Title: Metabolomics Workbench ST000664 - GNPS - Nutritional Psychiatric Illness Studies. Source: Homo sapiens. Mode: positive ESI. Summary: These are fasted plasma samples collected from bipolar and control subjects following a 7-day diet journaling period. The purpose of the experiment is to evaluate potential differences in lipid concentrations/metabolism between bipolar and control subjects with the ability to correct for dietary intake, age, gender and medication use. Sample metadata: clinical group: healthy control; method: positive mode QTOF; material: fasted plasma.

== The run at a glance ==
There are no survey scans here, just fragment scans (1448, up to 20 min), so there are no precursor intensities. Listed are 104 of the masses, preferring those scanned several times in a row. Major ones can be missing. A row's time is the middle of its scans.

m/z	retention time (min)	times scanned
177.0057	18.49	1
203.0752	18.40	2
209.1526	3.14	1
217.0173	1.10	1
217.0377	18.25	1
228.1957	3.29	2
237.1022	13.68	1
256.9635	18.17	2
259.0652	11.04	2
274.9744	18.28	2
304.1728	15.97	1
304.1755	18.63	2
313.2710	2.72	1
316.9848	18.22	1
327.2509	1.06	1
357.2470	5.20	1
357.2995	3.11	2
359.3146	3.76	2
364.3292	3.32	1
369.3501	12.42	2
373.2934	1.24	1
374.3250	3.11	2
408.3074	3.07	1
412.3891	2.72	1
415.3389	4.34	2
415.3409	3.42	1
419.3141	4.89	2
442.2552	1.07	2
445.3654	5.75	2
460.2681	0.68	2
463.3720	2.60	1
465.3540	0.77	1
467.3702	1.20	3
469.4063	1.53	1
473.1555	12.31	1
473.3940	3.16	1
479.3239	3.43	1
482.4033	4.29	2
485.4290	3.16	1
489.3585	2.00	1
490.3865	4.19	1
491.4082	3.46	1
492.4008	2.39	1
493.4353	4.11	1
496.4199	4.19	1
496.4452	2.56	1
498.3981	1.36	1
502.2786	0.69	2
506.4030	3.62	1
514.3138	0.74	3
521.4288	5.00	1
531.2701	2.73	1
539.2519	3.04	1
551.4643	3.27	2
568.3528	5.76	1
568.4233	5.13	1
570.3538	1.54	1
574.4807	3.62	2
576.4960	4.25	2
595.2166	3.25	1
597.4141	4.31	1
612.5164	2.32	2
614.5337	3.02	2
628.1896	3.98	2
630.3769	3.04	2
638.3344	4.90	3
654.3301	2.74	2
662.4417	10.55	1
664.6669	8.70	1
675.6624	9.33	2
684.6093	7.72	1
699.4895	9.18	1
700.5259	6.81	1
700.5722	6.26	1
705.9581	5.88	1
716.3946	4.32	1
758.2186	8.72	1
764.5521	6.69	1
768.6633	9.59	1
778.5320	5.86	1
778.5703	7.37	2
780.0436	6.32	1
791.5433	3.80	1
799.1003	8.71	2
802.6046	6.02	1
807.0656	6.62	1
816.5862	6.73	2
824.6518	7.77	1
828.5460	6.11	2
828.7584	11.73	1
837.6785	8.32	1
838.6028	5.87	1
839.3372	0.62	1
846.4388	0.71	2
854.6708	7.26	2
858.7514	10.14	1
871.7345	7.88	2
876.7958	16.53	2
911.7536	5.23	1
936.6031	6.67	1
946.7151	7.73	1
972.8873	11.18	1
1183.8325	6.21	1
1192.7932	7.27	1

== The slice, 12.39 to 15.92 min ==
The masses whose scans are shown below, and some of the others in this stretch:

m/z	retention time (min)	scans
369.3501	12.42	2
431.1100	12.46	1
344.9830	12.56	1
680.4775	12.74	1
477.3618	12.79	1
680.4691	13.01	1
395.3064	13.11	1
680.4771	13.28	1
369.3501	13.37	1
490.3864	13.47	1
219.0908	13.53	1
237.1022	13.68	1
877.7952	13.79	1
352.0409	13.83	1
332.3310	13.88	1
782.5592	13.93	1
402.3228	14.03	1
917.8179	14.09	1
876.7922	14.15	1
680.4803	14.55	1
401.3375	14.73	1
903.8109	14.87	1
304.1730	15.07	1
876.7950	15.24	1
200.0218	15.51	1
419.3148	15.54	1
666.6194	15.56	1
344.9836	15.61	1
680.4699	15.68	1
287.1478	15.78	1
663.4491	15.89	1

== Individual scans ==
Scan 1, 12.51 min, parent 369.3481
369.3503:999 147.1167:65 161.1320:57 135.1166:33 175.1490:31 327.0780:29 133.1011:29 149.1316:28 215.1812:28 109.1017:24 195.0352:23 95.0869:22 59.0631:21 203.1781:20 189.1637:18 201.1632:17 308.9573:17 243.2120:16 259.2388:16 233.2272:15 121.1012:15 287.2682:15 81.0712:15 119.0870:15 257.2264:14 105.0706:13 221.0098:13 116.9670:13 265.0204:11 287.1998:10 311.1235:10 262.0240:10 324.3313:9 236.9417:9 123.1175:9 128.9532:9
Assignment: Tentative composition C27H45+. Estimated probability 0.66.
Peak formulas, by exact mass:
m/z 81.0712 C6H9+
m/z 95.0869 C7H11+
m/z 105.0706 C8H9+
m/z 109.1017 C8H13+
m/z 119.0870 C9H11+
m/z 121.1012 C9H13+
m/z 123.1175 C9H15+
m/z 133.1011 C10H13+
m/z 135.1166 C10H15+
m/z 147.1167 C11H15+
m/z 149.1316 C11H17+
m/z 161.1320 C12H17+
m/z 175.1490 C13H19+
m/z 189.1637 C14H21+
m/z 201.1632 C15H21+
m/z 215.1812 C16H23+
m/z 233.2272 C17H29+
m/z 243.2120 C18H27+
m/z 257.2264 C19H29+
m/z 369.3503 precursor

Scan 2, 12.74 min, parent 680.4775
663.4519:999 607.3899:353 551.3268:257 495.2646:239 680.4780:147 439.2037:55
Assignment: [M+NH4]+ of C42H63O4P; probably Tris(2,4-di-tert-butylphenyl)phosphate, CC(C)(C)c1ccc(OP(=O)(Oc2ccc(C(C)(C)C)cc2C(C)(C)C)Oc2ccc(C(C)(C)C)cc2C(C)(C)C)c(C(C)(C)C)c1 or a near isomer. Estimated probability 0.78.
Peak formulas, by exact mass:
m/z 439.2037 C26H32O4P+
m/z 495.2646 C30H40O4P+
m/z 551.3268 C34H48O4P+
m/z 607.3899 C38H56O4P+ (C4H11N lost)
m/z 663.4519 C42H64O4P+ (NH3 lost)
m/z 680.4780 precursor
Candidates for C42H63O4P [M+NH4]+, with the chance of each:
Tris(2,4-di-tert-butylphenyl)phosphate, CC(C)(C)c1ccc(OP(=O)(Oc2ccc(C(C)(C)C)cc2C(C)(C)C)Oc2ccc(C(C)(C)C)cc2C(C)(C)C)c(C(C)(C)C)c1 (36%)
tris(3,5-ditert-butylphenyl) phosphate, CC(C)(C)c1cc(OP(=O)(Oc2cc(C(C)(C)C)cc(C(C)(C)C)c2)Oc2cc(C(C)(C)C)cc(C(C)(C)C)c2)cc(C(C)(C)C)c1 (4%)
something else (60%)

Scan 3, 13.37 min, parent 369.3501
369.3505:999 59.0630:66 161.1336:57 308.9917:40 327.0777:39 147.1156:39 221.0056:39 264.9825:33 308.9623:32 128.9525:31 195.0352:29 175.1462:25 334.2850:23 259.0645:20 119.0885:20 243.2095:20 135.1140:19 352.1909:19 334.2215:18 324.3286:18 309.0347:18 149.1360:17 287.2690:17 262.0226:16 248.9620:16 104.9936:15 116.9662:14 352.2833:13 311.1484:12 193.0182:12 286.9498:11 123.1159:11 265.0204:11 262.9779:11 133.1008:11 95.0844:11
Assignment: Tentative composition C27H45+. A better scan would help confirm this.

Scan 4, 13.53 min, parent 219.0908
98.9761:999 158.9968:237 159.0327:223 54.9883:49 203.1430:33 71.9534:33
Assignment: Likely metal adduct ion. Estimated probability 0.71.

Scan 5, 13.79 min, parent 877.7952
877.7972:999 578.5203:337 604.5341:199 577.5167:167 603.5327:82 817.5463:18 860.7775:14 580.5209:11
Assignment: Tentative composition C55H106NO6+. What was isolated is the M+1 isotope of that ion. Estimated probability 0.56.

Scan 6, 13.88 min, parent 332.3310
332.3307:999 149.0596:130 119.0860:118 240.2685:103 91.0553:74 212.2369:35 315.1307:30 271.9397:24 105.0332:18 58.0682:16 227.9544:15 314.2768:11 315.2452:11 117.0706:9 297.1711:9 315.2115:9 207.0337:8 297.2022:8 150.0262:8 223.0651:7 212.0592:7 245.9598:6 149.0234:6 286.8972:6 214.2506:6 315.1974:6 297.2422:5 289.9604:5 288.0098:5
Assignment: The ion is C23H42N+. Estimated probability 0.96. Class: Benzene and substituted derivatives.
Peak formulas, by exact mass:
m/z 91.0553 C7H7+
m/z 117.0706 C9H9+
m/z 119.0860 C9H11+
m/z 212.2369 C14H30N+
m/z 240.2685 C16H34N+ (C7H8 lost)
m/z 332.3307 precursor

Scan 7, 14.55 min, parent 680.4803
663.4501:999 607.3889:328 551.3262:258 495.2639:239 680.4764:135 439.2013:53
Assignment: [M+NH4]+ of C42H63O4P; probably Tris(2,4-di-tert-butylphenyl)phosphate, CC(C)(C)c1ccc(OP(=O)(Oc2ccc(C(C)(C)C)cc2C(C)(C)C)Oc2ccc(C(C)(C)C)cc2C(C)(C)C)c(C(C)(C)C)c1 or a near isomer. Estimated probability 0.78. Class: Organic phosphoric acids and derivatives.
Peak formulas, by exact mass:
m/z 439.2013 C26H32O4P+
m/z 495.2639 C30H40O4P+
m/z 551.3262 C34H48O4P+
m/z 607.3889 C38H56O4P+ (C4H11N lost)
m/z 663.4501 C42H64O4P+ (NH3 lost)
m/z 680.4764 precursor
Candidates for C42H63O4P [M+NH4]+, with the chance of each:
Tris(2,4-di-tert-butylphenyl)phosphate, CC(C)(C)c1ccc(OP(=O)(Oc2ccc(C(C)(C)C)cc2C(C)(C)C)Oc2ccc(C(C)(C)C)cc2C(C)(C)C)c(C(C)(C)C)c1 (36%)
tris(3,5-ditert-butylphenyl) phosphate, CC(C)(C)c1cc(OP(=O)(Oc2cc(C(C)(C)C)cc(C(C)(C)C)c2)Oc2cc(C(C)(C)C)cc(C(C)(C)C)c2)cc(C(C)(C)C)c1 (4%)
something else (60%)

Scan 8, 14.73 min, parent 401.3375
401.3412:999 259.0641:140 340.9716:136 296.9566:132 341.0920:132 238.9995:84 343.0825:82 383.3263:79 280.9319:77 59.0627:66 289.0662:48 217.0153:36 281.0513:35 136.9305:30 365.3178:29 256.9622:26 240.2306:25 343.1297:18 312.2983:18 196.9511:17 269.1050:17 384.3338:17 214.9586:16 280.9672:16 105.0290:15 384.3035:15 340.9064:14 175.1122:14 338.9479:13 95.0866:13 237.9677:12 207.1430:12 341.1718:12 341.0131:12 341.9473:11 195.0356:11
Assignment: Tentative composition C27H45O2+. This spectrum alone may not be enough to confirm it.

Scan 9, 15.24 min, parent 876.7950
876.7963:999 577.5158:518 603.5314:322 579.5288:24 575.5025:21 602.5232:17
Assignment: Level 3: TG 52:2 | C55H102O6 | [M+NH4]+.
Peak formulas, by exact mass:
m/z 577.5158 C37H69O4+
m/z 603.5314 C39H71O4+
m/z 876.7963 precursor

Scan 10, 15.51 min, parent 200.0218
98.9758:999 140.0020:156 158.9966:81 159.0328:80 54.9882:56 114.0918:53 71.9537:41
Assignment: Probably not a sample metabolite as such: calcium adduct ion, CaC6H10NO4+. Estimated probability 0.80.

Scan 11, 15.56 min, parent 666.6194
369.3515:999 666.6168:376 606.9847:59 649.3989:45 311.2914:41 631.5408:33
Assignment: Fragments are those of a cholesteryl ester. Mass fits CE 18:2, C45H76O2, as [M+NH4]+.
Peak formulas, by exact mass:
m/z 369.3515 C27H45+
m/z 666.6168 precursor

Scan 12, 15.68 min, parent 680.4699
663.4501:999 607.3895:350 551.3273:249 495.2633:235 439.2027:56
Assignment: Losses from the precursor: NH3 to 663.4501. Candidate ion formulas, none certain: C35H70NO9S+ 0.12. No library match.

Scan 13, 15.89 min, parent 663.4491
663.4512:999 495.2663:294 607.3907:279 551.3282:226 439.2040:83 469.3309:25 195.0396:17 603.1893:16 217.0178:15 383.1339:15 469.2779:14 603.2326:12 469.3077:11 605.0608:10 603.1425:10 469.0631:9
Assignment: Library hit: Tris(2,4-di-tert-butylphenyl)phosphate; C42H63O4P; [M+H]+; CC(C)(C)c1ccc(OP(=O)(Oc2ccc(C(C)(C)C)cc2C(C)(C)C)Oc2ccc(C(C)(C)C)cc2C(C)(C)C)c(C(C)(C)C)c1. A positional isomer or stereoisomer could give the same spectrum.
Peak formulas, by exact mass:
m/z 439.2040 C26H32O4P+
m/z 495.2663 C30H40O4P+
m/z 551.3282 C34H48O4P+
m/z 607.3907 C38H56O4P+ (C4H8 lost)
m/z 663.4512 precursor

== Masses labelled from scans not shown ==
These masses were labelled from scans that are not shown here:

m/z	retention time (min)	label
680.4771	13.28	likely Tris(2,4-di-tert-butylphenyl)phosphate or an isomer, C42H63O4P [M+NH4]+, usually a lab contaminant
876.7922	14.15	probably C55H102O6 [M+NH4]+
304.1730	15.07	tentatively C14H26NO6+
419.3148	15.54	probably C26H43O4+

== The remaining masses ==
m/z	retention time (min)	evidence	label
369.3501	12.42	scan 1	tentatively C27H45+
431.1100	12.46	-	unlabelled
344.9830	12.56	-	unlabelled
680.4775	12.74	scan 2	likely Tris(2,4-di-tert-butylphenyl)phosphate or an isomer, C42H63O4P [M+NH4]+, usually a lab contaminant
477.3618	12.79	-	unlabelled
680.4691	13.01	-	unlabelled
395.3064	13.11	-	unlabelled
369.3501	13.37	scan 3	tentatively C27H45+
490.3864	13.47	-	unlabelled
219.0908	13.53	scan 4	probably a metal adduct ion
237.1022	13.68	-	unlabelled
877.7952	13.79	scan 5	perhaps an isotope peak of C55H106NO6+
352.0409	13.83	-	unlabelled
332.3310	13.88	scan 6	C23H42N+
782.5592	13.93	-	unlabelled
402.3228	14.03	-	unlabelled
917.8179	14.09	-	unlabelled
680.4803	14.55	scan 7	likely Tris(2,4-di-tert-butylphenyl)phosphate or an isomer, C42H63O4P [M+NH4]+, usually a lab contaminant
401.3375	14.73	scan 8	tentatively C27H45O2+
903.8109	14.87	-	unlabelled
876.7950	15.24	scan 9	TG 52:2, C55H102O6 [M+NH4]+
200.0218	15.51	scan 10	probably a calcium adduct ion
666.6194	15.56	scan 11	CE 18:2, C45H76O2 [M+NH4]+
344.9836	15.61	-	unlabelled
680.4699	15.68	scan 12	unlabelled
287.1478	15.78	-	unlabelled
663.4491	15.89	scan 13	putatively Tris(2,4-di-tert-butylphenyl)phosphate, C42H63O4P [M+H]+, usually a lab contaminant